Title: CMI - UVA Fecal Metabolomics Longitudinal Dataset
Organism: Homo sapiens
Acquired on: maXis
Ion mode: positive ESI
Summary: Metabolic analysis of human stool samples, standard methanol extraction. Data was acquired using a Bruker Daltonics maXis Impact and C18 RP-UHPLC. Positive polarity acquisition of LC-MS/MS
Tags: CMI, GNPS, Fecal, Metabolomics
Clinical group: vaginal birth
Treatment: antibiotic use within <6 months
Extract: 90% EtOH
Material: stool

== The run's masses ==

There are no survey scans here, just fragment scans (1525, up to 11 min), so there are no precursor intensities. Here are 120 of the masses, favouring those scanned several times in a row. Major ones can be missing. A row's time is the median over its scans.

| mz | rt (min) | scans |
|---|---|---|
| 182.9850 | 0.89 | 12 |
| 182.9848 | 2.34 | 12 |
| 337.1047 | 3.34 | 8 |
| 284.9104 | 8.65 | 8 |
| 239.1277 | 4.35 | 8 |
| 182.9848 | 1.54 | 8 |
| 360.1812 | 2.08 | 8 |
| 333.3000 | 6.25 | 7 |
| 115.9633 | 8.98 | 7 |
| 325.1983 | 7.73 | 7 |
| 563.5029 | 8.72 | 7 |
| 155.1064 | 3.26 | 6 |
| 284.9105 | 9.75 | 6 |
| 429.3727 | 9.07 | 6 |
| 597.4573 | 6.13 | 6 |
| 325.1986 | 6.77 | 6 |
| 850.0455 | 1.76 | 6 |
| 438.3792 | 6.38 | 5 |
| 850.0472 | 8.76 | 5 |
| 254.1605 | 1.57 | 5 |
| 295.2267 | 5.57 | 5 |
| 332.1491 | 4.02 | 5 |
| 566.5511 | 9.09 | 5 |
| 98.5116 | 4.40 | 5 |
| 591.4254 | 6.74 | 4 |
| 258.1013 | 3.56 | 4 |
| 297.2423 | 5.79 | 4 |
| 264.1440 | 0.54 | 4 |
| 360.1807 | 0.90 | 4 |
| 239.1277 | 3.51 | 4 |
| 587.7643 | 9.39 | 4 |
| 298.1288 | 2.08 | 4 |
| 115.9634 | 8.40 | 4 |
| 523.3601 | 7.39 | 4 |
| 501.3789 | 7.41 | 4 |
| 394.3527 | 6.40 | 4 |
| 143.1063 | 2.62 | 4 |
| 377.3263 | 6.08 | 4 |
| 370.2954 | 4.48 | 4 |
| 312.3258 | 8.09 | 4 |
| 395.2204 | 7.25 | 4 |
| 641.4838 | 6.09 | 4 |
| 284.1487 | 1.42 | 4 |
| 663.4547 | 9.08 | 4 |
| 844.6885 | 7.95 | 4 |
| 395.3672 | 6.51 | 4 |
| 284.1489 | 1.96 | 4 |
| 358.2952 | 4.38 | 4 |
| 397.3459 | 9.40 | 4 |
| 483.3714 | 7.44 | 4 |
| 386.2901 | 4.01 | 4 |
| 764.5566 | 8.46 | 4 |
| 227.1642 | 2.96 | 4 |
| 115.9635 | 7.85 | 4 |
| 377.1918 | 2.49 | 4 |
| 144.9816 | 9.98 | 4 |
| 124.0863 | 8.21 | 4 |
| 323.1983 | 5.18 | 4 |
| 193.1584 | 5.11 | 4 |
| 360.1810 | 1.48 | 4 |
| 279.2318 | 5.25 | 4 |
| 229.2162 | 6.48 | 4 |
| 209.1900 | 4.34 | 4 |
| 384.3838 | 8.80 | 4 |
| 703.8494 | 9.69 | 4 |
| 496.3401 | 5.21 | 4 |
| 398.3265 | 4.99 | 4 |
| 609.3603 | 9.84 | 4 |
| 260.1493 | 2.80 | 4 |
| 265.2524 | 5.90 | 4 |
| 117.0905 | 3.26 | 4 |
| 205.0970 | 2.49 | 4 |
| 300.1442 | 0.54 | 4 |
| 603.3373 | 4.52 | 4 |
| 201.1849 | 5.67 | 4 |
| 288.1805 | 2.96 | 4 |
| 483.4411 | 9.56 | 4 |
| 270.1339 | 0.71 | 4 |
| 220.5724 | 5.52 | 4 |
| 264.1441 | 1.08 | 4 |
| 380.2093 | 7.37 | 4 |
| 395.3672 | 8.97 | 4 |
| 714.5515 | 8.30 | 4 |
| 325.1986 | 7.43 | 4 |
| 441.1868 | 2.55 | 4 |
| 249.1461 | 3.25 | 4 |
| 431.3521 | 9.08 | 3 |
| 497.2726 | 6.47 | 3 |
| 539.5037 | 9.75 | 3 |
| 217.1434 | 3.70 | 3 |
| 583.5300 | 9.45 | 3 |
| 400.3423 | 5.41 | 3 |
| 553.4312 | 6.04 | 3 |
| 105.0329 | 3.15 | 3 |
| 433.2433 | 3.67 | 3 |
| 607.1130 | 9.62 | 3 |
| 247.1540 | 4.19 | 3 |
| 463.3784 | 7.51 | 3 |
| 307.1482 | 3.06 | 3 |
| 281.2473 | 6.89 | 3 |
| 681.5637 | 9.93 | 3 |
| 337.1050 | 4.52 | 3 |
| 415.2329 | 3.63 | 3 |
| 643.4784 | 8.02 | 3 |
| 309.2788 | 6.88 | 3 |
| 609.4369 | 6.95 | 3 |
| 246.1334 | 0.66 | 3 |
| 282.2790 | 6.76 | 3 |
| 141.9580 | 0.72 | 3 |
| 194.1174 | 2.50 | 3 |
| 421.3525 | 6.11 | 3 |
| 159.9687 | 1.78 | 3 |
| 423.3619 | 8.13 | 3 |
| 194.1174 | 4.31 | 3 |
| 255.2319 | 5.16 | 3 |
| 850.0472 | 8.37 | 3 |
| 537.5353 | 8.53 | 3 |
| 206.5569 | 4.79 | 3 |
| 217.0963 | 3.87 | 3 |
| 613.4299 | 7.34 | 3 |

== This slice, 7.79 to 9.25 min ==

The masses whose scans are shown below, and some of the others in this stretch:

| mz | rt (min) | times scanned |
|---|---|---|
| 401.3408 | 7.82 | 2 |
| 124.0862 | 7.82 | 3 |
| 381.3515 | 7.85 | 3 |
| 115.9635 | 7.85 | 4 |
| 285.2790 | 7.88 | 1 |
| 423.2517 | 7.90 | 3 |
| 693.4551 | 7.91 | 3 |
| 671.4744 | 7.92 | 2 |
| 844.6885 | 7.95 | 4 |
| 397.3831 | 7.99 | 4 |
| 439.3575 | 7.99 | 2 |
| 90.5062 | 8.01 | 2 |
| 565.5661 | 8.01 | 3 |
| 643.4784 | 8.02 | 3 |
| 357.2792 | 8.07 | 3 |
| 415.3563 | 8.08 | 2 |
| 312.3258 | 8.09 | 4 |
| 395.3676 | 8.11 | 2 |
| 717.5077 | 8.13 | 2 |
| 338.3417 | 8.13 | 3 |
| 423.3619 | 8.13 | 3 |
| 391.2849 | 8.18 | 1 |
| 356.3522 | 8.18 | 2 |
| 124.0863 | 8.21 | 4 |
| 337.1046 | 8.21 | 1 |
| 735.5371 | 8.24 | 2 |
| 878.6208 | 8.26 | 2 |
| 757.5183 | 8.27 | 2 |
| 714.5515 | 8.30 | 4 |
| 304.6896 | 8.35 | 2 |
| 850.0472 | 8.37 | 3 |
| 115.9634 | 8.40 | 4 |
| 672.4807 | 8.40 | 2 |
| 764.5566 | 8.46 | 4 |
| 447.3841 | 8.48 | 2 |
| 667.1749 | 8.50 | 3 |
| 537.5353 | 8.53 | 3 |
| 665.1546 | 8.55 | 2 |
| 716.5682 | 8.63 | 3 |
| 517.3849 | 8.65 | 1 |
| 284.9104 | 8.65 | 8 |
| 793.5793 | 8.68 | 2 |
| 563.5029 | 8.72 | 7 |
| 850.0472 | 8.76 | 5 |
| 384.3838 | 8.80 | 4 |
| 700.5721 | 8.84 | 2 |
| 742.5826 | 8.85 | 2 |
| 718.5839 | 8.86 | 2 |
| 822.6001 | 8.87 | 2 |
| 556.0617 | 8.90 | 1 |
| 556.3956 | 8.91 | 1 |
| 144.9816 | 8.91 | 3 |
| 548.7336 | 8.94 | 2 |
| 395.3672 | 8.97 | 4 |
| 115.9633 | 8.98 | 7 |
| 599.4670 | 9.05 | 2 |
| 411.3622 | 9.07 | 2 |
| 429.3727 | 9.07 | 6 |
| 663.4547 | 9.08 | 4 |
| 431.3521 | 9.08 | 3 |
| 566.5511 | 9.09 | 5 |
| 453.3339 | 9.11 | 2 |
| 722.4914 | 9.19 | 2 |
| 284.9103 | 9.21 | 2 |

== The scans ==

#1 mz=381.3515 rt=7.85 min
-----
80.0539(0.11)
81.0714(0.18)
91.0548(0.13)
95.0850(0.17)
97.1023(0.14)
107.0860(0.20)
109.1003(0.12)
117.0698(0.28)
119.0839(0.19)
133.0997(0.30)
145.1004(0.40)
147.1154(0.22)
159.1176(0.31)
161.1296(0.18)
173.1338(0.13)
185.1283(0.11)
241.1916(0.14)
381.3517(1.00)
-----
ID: Best ion formula, uncertain: C28H45+.

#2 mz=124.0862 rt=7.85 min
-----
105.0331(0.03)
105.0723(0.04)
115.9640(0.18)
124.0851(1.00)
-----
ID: Reads as inorganic or metal-containing ion. A better scan would help confirm this. (p = 0.72)

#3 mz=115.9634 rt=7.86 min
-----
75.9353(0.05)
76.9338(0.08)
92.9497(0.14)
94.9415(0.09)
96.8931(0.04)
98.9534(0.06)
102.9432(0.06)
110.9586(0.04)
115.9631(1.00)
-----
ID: Reads as inorganic or metal-containing ion. (p = 0.80)

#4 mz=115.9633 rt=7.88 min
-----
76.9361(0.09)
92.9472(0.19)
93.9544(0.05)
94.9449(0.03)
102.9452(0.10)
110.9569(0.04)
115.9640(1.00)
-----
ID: Reads as inorganic or metal-containing ion. (p = 0.80)

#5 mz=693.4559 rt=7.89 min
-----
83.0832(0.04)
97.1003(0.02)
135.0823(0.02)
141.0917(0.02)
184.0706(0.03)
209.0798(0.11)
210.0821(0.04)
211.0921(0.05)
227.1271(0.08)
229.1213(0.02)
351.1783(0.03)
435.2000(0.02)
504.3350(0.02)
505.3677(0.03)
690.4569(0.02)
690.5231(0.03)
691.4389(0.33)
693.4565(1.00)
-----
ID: Composition C37H66NaO10+; not identified further. A better scan would help confirm this.

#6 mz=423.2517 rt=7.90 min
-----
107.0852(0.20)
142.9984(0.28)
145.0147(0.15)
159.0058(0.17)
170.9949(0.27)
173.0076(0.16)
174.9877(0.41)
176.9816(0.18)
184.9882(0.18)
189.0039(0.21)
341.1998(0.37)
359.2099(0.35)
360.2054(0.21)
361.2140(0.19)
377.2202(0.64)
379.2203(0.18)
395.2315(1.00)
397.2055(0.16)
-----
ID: By mass alone: 173.0076 C6H5O6+, 107.0852 C8H11+.

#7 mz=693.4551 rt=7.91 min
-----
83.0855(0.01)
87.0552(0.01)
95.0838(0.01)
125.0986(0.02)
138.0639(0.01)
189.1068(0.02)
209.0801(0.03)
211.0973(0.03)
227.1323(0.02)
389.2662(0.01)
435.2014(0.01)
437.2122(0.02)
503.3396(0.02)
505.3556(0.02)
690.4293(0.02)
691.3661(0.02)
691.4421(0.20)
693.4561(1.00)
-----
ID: Composition C37H66NaO10+; not identified further. Another ion of the same compound would help confirm this.

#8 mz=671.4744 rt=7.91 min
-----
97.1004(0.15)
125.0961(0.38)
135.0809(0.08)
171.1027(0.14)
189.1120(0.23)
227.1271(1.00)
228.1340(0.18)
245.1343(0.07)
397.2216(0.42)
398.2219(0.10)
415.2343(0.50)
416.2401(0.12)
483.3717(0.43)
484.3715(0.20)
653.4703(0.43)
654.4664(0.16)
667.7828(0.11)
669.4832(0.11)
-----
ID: Best ion formula, uncertain: C37H67O10+.
Peaks:
- m/z 97.1004 C7H13+
- m/z 125.0961 C8H13O+
- m/z 135.0809 C9H11O+
- m/z 189.1120 C9H17O4+
- m/z 227.1271 C12H19O4+
- m/z 397.2216 C21H33O7+
- m/z 654.4664 C37H66O9+•

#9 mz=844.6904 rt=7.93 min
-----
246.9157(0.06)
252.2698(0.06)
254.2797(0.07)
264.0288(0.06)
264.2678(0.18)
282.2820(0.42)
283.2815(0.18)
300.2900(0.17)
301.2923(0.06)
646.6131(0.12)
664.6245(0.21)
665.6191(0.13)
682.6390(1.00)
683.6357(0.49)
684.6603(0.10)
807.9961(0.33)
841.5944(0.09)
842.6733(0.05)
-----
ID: Composition C48H94NO10+; not identified further. A better scan would help confirm this.

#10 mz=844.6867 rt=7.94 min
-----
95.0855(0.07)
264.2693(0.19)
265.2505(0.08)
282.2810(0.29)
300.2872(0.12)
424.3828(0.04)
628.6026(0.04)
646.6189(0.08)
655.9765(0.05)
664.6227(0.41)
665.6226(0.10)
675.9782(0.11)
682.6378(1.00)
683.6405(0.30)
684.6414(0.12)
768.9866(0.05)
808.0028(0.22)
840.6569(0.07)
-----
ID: Composition C48H94NO10+; not identified further.

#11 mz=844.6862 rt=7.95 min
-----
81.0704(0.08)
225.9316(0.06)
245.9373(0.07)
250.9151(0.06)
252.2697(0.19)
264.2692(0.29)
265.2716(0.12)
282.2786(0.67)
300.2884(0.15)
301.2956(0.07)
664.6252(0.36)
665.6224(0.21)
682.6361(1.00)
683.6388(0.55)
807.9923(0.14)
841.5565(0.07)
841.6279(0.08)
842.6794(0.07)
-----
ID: Composition C48H94NO10+; not identified further.

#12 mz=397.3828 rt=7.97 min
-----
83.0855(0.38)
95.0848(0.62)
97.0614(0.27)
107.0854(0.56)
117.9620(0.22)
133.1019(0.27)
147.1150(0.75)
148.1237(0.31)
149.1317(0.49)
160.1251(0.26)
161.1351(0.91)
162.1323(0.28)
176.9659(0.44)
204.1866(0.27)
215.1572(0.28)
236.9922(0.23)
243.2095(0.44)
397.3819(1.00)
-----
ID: Best ion formula, uncertain: C29H49+. Much of the strong signal is not assigned to this ion.

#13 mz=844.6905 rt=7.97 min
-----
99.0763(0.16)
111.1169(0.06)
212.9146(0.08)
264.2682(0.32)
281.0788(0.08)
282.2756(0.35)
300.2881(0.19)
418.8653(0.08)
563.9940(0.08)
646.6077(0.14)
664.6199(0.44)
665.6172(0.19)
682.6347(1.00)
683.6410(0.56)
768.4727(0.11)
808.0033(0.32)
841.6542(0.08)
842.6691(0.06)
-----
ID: Probably HexCer 42:1;O4, C48H93NO10, as [M+H]+. A better scan would help confirm this. (p = 0.82).
Peaks:
- m/z 111.1169 C8H15+
- m/z 264.2682 C18H34N+
- m/z 300.2881 C18H38NO2+
- m/z 664.6199 C42H82NO4+ loss of C6H12O6
- m/z 682.6347 C42H84NO5+ loss of C6H10O5

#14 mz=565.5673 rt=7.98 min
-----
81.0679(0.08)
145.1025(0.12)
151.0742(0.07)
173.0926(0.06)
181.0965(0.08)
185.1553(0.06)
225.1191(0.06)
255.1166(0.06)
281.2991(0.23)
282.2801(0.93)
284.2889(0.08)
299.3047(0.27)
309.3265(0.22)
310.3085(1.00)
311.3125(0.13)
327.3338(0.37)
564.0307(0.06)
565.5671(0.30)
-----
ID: Composition C36H73N2O2+; not identified further. A better scan would help confirm this.

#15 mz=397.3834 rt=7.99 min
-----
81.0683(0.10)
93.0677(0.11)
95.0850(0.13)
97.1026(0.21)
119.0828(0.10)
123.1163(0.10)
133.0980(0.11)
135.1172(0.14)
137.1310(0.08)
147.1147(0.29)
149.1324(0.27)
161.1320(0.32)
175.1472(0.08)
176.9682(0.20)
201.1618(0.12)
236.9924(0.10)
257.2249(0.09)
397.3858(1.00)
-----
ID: By mass alone: 161.1320 C12H17+, 149.1324 C11H17+, 123.1163 C9H15+, 95.0850 C7H11+.

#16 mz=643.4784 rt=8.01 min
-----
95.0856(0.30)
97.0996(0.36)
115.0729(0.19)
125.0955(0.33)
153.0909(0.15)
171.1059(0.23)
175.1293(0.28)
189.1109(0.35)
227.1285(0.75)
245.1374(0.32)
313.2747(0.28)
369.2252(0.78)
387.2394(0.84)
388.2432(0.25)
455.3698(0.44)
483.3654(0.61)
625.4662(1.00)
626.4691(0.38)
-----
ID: Best ion formula, uncertain: C36H67O9+.

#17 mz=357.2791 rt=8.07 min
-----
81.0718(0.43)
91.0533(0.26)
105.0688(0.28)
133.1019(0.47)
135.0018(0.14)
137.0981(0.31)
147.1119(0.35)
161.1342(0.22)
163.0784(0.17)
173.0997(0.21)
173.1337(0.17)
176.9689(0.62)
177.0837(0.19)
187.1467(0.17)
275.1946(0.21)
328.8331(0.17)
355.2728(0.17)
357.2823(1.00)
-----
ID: By mass alone: 147.1119 C6H15N2O2+, 91.0533 C7H7+. Often a marker: 91.0533 (benzyl or tropylium); isomers are possible.

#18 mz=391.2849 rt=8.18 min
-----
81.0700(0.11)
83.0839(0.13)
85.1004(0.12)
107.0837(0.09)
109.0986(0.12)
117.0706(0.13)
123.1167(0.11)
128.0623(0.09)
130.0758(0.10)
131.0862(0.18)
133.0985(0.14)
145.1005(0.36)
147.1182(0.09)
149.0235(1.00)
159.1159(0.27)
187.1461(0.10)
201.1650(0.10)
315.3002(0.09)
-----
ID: Ion C24H39O4+, likely [M+H]+ of C24H38O4; structure open. (p = 0.81).
Peaks:
- m/z 81.0700 C6H9+
- m/z 85.1004 C6H13+
- m/z 123.1167 C9H15+
- m/z 145.1005 C11H13+
- m/z 149.0235 C8H5O3+
- m/z 159.1159 C12H15+

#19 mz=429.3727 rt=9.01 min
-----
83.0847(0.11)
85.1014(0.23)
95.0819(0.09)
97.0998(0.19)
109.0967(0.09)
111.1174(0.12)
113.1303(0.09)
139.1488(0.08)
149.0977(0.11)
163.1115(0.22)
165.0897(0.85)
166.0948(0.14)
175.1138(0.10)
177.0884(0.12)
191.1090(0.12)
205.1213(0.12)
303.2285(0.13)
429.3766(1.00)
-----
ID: By mass alone: 163.1115 C11H15O+, 85.1014 C6H13+, 83.0847 C6H11+.

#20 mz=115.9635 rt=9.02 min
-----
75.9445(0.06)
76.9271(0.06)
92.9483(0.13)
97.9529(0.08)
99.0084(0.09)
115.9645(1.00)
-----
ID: Reads as inorganic or metal-containing ion. (p = 0.65)

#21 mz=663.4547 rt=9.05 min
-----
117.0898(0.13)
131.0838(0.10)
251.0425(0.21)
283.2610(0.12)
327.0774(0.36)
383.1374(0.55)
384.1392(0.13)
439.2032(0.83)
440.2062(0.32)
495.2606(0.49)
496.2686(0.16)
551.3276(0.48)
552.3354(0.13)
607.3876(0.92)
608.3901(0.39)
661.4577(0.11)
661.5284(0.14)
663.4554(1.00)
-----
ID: Composition C42H64O4P+; not identified further. A better scan would help confirm this.

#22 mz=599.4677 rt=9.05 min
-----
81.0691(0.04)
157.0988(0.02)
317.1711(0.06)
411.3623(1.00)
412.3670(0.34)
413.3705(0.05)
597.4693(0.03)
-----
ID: Ion C38H63O5+, likely [M+H]+ of C38H62O5; structure open. (p = 0.74).
Structure candidates for C38H62O5 [M+H]+, most likely first:
- 0.15 CCC(CCC(C)C1CCC2C3C(=O)C=C4CC(OC(=O)CCCCCCCC(=O)O)CCC4(C)C3CCC12C)C(C)C (in silico)
- 0.85 not listed
Peaks:
- m/z 81.0691 C6H9+
- m/z 411.3623 C29H47O+ loss of C9H16O4

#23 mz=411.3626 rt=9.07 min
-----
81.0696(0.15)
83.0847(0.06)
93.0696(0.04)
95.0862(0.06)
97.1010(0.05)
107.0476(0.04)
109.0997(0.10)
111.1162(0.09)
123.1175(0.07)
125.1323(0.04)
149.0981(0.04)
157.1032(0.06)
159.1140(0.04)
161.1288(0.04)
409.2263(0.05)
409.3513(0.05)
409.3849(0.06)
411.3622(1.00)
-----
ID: Best ion formula, uncertain: C29H47O+. A better scan would help confirm this.

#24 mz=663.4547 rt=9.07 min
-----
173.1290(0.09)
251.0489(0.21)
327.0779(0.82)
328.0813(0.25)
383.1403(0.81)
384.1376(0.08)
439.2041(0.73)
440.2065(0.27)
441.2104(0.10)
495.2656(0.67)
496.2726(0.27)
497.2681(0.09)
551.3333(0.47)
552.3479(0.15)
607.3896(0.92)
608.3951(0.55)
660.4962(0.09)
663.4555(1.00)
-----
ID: Likely Tris(2,4-di-tert-butylphenyl)phosphate, CC(C)(C)c1ccc(OP(=O)(Oc2ccc(C(C)(C)C)cc2C(C)(C)C)Oc2ccc(C(C)(C)C)cc2C(C)(C)C)c(C(C)(C)C)c1 (C42H63O4P, [M+H]+). (p = 0.73). Likely class: Organic phosphoric acids and derivatives.
Structure candidates for C42H63O4P [M+H]+, most likely first:
- 0.73 Tris(2,4-di-tert-butylphenyl)phosphate, CC(C)(C)c1ccc(OP(=O)(Oc2ccc(C(C)(C)C)cc2C(C)(C)C)Oc2ccc(C(C)(C)C)cc2C(C)(C)C)c(C(C)(C)C)c1
- 0.27 not listed
Peaks:
- m/z 327.0779 C18H16O4P+
- m/z 383.1403 C22H24O4P+
- m/z 495.2656 C30H40O4P+ loss of C12H24
- m/z 496.2726 C30H41O4P+•
- m/z 607.3896 C38H56O4P+ loss of C4H8
- m/z 608.3951 C38H57O4P+•
- m/z 663.4555 precursor

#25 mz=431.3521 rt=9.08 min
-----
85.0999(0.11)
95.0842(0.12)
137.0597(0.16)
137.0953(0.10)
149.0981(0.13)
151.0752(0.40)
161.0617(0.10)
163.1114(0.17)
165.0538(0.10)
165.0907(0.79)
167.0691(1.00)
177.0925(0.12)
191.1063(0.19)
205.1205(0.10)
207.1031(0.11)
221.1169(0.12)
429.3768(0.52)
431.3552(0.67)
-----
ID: By mass alone: 165.0907 C10H13O2+, 163.1114 C11H15O+, 151.0752 C9H11O2+, 137.0953 C9H13O+, 137.0597 C8H9O2+.

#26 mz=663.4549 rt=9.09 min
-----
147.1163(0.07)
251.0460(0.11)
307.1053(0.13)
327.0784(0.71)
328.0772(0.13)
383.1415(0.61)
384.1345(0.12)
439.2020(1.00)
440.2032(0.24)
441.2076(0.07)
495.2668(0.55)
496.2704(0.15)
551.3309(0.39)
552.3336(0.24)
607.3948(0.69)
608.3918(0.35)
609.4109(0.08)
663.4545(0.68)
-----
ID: Likely Tris(2,4-di-tert-butylphenyl)phosphate, CC(C)(C)c1ccc(OP(=O)(Oc2ccc(C(C)(C)C)cc2C(C)(C)C)Oc2ccc(C(C)(C)C)cc2C(C)(C)C)c(C(C)(C)C)c1 (C42H63O4P, [M+H]+).

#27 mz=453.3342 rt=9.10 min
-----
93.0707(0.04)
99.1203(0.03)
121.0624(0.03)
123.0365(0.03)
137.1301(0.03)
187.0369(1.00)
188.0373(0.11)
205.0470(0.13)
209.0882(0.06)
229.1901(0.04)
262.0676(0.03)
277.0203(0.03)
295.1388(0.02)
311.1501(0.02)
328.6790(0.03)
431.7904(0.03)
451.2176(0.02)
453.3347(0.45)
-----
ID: Best ion formula, uncertain: C28H46NaO3+. Another ion of the same compound would help confirm this. (p = 0.85).
Peaks:
- m/z 187.0369 C9H8NaO3+
- m/z 453.3347 precursor

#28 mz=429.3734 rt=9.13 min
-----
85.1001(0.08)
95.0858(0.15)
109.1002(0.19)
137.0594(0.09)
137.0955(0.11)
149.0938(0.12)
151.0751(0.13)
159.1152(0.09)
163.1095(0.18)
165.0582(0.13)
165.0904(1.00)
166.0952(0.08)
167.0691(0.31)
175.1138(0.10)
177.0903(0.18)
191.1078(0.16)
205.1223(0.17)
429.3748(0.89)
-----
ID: By mass alone: 151.0751 C9H11O2+, 137.0955 C9H13O+, 109.1002 C8H13+, 95.0858 C7H11+.

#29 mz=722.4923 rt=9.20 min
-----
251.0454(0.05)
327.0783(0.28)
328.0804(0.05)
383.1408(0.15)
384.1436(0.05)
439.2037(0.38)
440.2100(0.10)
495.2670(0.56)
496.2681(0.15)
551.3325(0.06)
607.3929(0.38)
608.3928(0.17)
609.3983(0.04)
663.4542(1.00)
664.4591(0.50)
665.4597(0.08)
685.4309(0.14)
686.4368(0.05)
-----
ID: Best ion formula, uncertain: C44H69NO5P+.

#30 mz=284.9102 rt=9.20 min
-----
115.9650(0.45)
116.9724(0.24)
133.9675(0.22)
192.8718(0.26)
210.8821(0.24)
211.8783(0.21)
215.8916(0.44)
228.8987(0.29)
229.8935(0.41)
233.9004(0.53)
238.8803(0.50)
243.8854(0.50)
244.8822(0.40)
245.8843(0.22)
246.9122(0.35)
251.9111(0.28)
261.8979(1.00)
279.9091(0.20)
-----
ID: Reads as inorganic or metal-containing ion. (p = 0.65)

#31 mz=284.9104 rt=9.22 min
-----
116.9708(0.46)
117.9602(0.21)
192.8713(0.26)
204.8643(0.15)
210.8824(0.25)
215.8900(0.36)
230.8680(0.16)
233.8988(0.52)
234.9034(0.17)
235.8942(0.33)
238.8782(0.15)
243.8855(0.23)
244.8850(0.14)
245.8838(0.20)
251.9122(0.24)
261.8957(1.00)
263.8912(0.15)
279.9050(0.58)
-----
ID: Reads as inorganic or metal-containing ion. (p = 0.80)

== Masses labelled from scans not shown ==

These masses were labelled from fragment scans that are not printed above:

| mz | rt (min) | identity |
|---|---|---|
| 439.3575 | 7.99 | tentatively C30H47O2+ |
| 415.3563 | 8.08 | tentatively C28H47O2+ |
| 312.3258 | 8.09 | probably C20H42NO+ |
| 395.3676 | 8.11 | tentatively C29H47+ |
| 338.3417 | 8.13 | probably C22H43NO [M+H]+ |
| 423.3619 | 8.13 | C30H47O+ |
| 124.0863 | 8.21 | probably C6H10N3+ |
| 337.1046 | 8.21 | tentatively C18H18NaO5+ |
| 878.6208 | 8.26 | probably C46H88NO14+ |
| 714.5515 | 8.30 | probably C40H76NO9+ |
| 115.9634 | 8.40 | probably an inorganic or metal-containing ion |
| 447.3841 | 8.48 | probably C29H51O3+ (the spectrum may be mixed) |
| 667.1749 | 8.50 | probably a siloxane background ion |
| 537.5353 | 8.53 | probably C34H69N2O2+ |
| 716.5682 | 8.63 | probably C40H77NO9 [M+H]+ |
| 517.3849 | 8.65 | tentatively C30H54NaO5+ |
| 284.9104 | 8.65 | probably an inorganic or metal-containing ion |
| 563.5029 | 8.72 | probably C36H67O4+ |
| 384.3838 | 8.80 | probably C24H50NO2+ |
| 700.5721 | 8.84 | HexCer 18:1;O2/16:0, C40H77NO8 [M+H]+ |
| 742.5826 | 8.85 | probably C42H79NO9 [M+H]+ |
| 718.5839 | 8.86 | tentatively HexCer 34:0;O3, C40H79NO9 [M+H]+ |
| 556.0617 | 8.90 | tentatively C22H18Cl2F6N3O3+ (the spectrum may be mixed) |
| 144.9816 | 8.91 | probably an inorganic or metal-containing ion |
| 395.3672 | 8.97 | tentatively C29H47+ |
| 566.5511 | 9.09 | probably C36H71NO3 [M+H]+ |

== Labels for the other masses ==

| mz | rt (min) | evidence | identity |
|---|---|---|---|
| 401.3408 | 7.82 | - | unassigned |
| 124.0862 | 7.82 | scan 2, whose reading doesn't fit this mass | unassigned |
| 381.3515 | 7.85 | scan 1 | tentatively C28H45+ |
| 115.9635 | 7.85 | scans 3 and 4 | probably an inorganic or metal-containing ion |
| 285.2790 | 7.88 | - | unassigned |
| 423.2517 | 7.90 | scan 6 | unassigned |
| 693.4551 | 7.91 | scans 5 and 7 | probably C37H66NaO10+ |
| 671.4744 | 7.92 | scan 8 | tentatively C37H67O10+ |
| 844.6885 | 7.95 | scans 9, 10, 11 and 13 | likely HexCer 42:1;O4, C48H93NO10 [M+H]+ |
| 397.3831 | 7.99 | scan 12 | tentatively C29H49+ (the spectrum may be mixed) |
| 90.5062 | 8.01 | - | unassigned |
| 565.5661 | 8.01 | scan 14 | probably C36H73N2O2+ |
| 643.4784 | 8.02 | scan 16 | tentatively C36H67O9+ |
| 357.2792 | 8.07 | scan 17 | unassigned |
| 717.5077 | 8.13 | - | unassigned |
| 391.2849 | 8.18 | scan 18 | probably C24H38O4 [M+H]+ |
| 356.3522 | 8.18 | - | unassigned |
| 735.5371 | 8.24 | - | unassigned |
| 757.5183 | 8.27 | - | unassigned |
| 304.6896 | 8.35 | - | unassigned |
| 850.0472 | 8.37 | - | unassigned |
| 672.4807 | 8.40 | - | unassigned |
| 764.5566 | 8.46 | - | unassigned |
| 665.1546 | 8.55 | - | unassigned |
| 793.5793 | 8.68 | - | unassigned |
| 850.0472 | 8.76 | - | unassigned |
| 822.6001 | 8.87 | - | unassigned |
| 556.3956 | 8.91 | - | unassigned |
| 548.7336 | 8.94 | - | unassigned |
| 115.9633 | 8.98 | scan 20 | probably an inorganic or metal-containing ion |
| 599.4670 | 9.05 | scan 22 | probably C38H62O5 [M+H]+ |
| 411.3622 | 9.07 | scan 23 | tentatively C29H47O+ |
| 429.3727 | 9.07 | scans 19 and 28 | unassigned |
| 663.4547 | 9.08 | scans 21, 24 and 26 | likely Tris(2,4-di-tert-butylphenyl)phosphate, C42H63O4P [M+H]+, usually a lab contaminant |
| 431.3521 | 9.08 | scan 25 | unassigned |
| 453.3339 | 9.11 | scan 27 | tentatively C28H46NaO3+ |
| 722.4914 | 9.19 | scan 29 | tentatively C44H69NO5P+ |
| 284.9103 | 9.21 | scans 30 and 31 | probably an inorganic or metal-containing ion |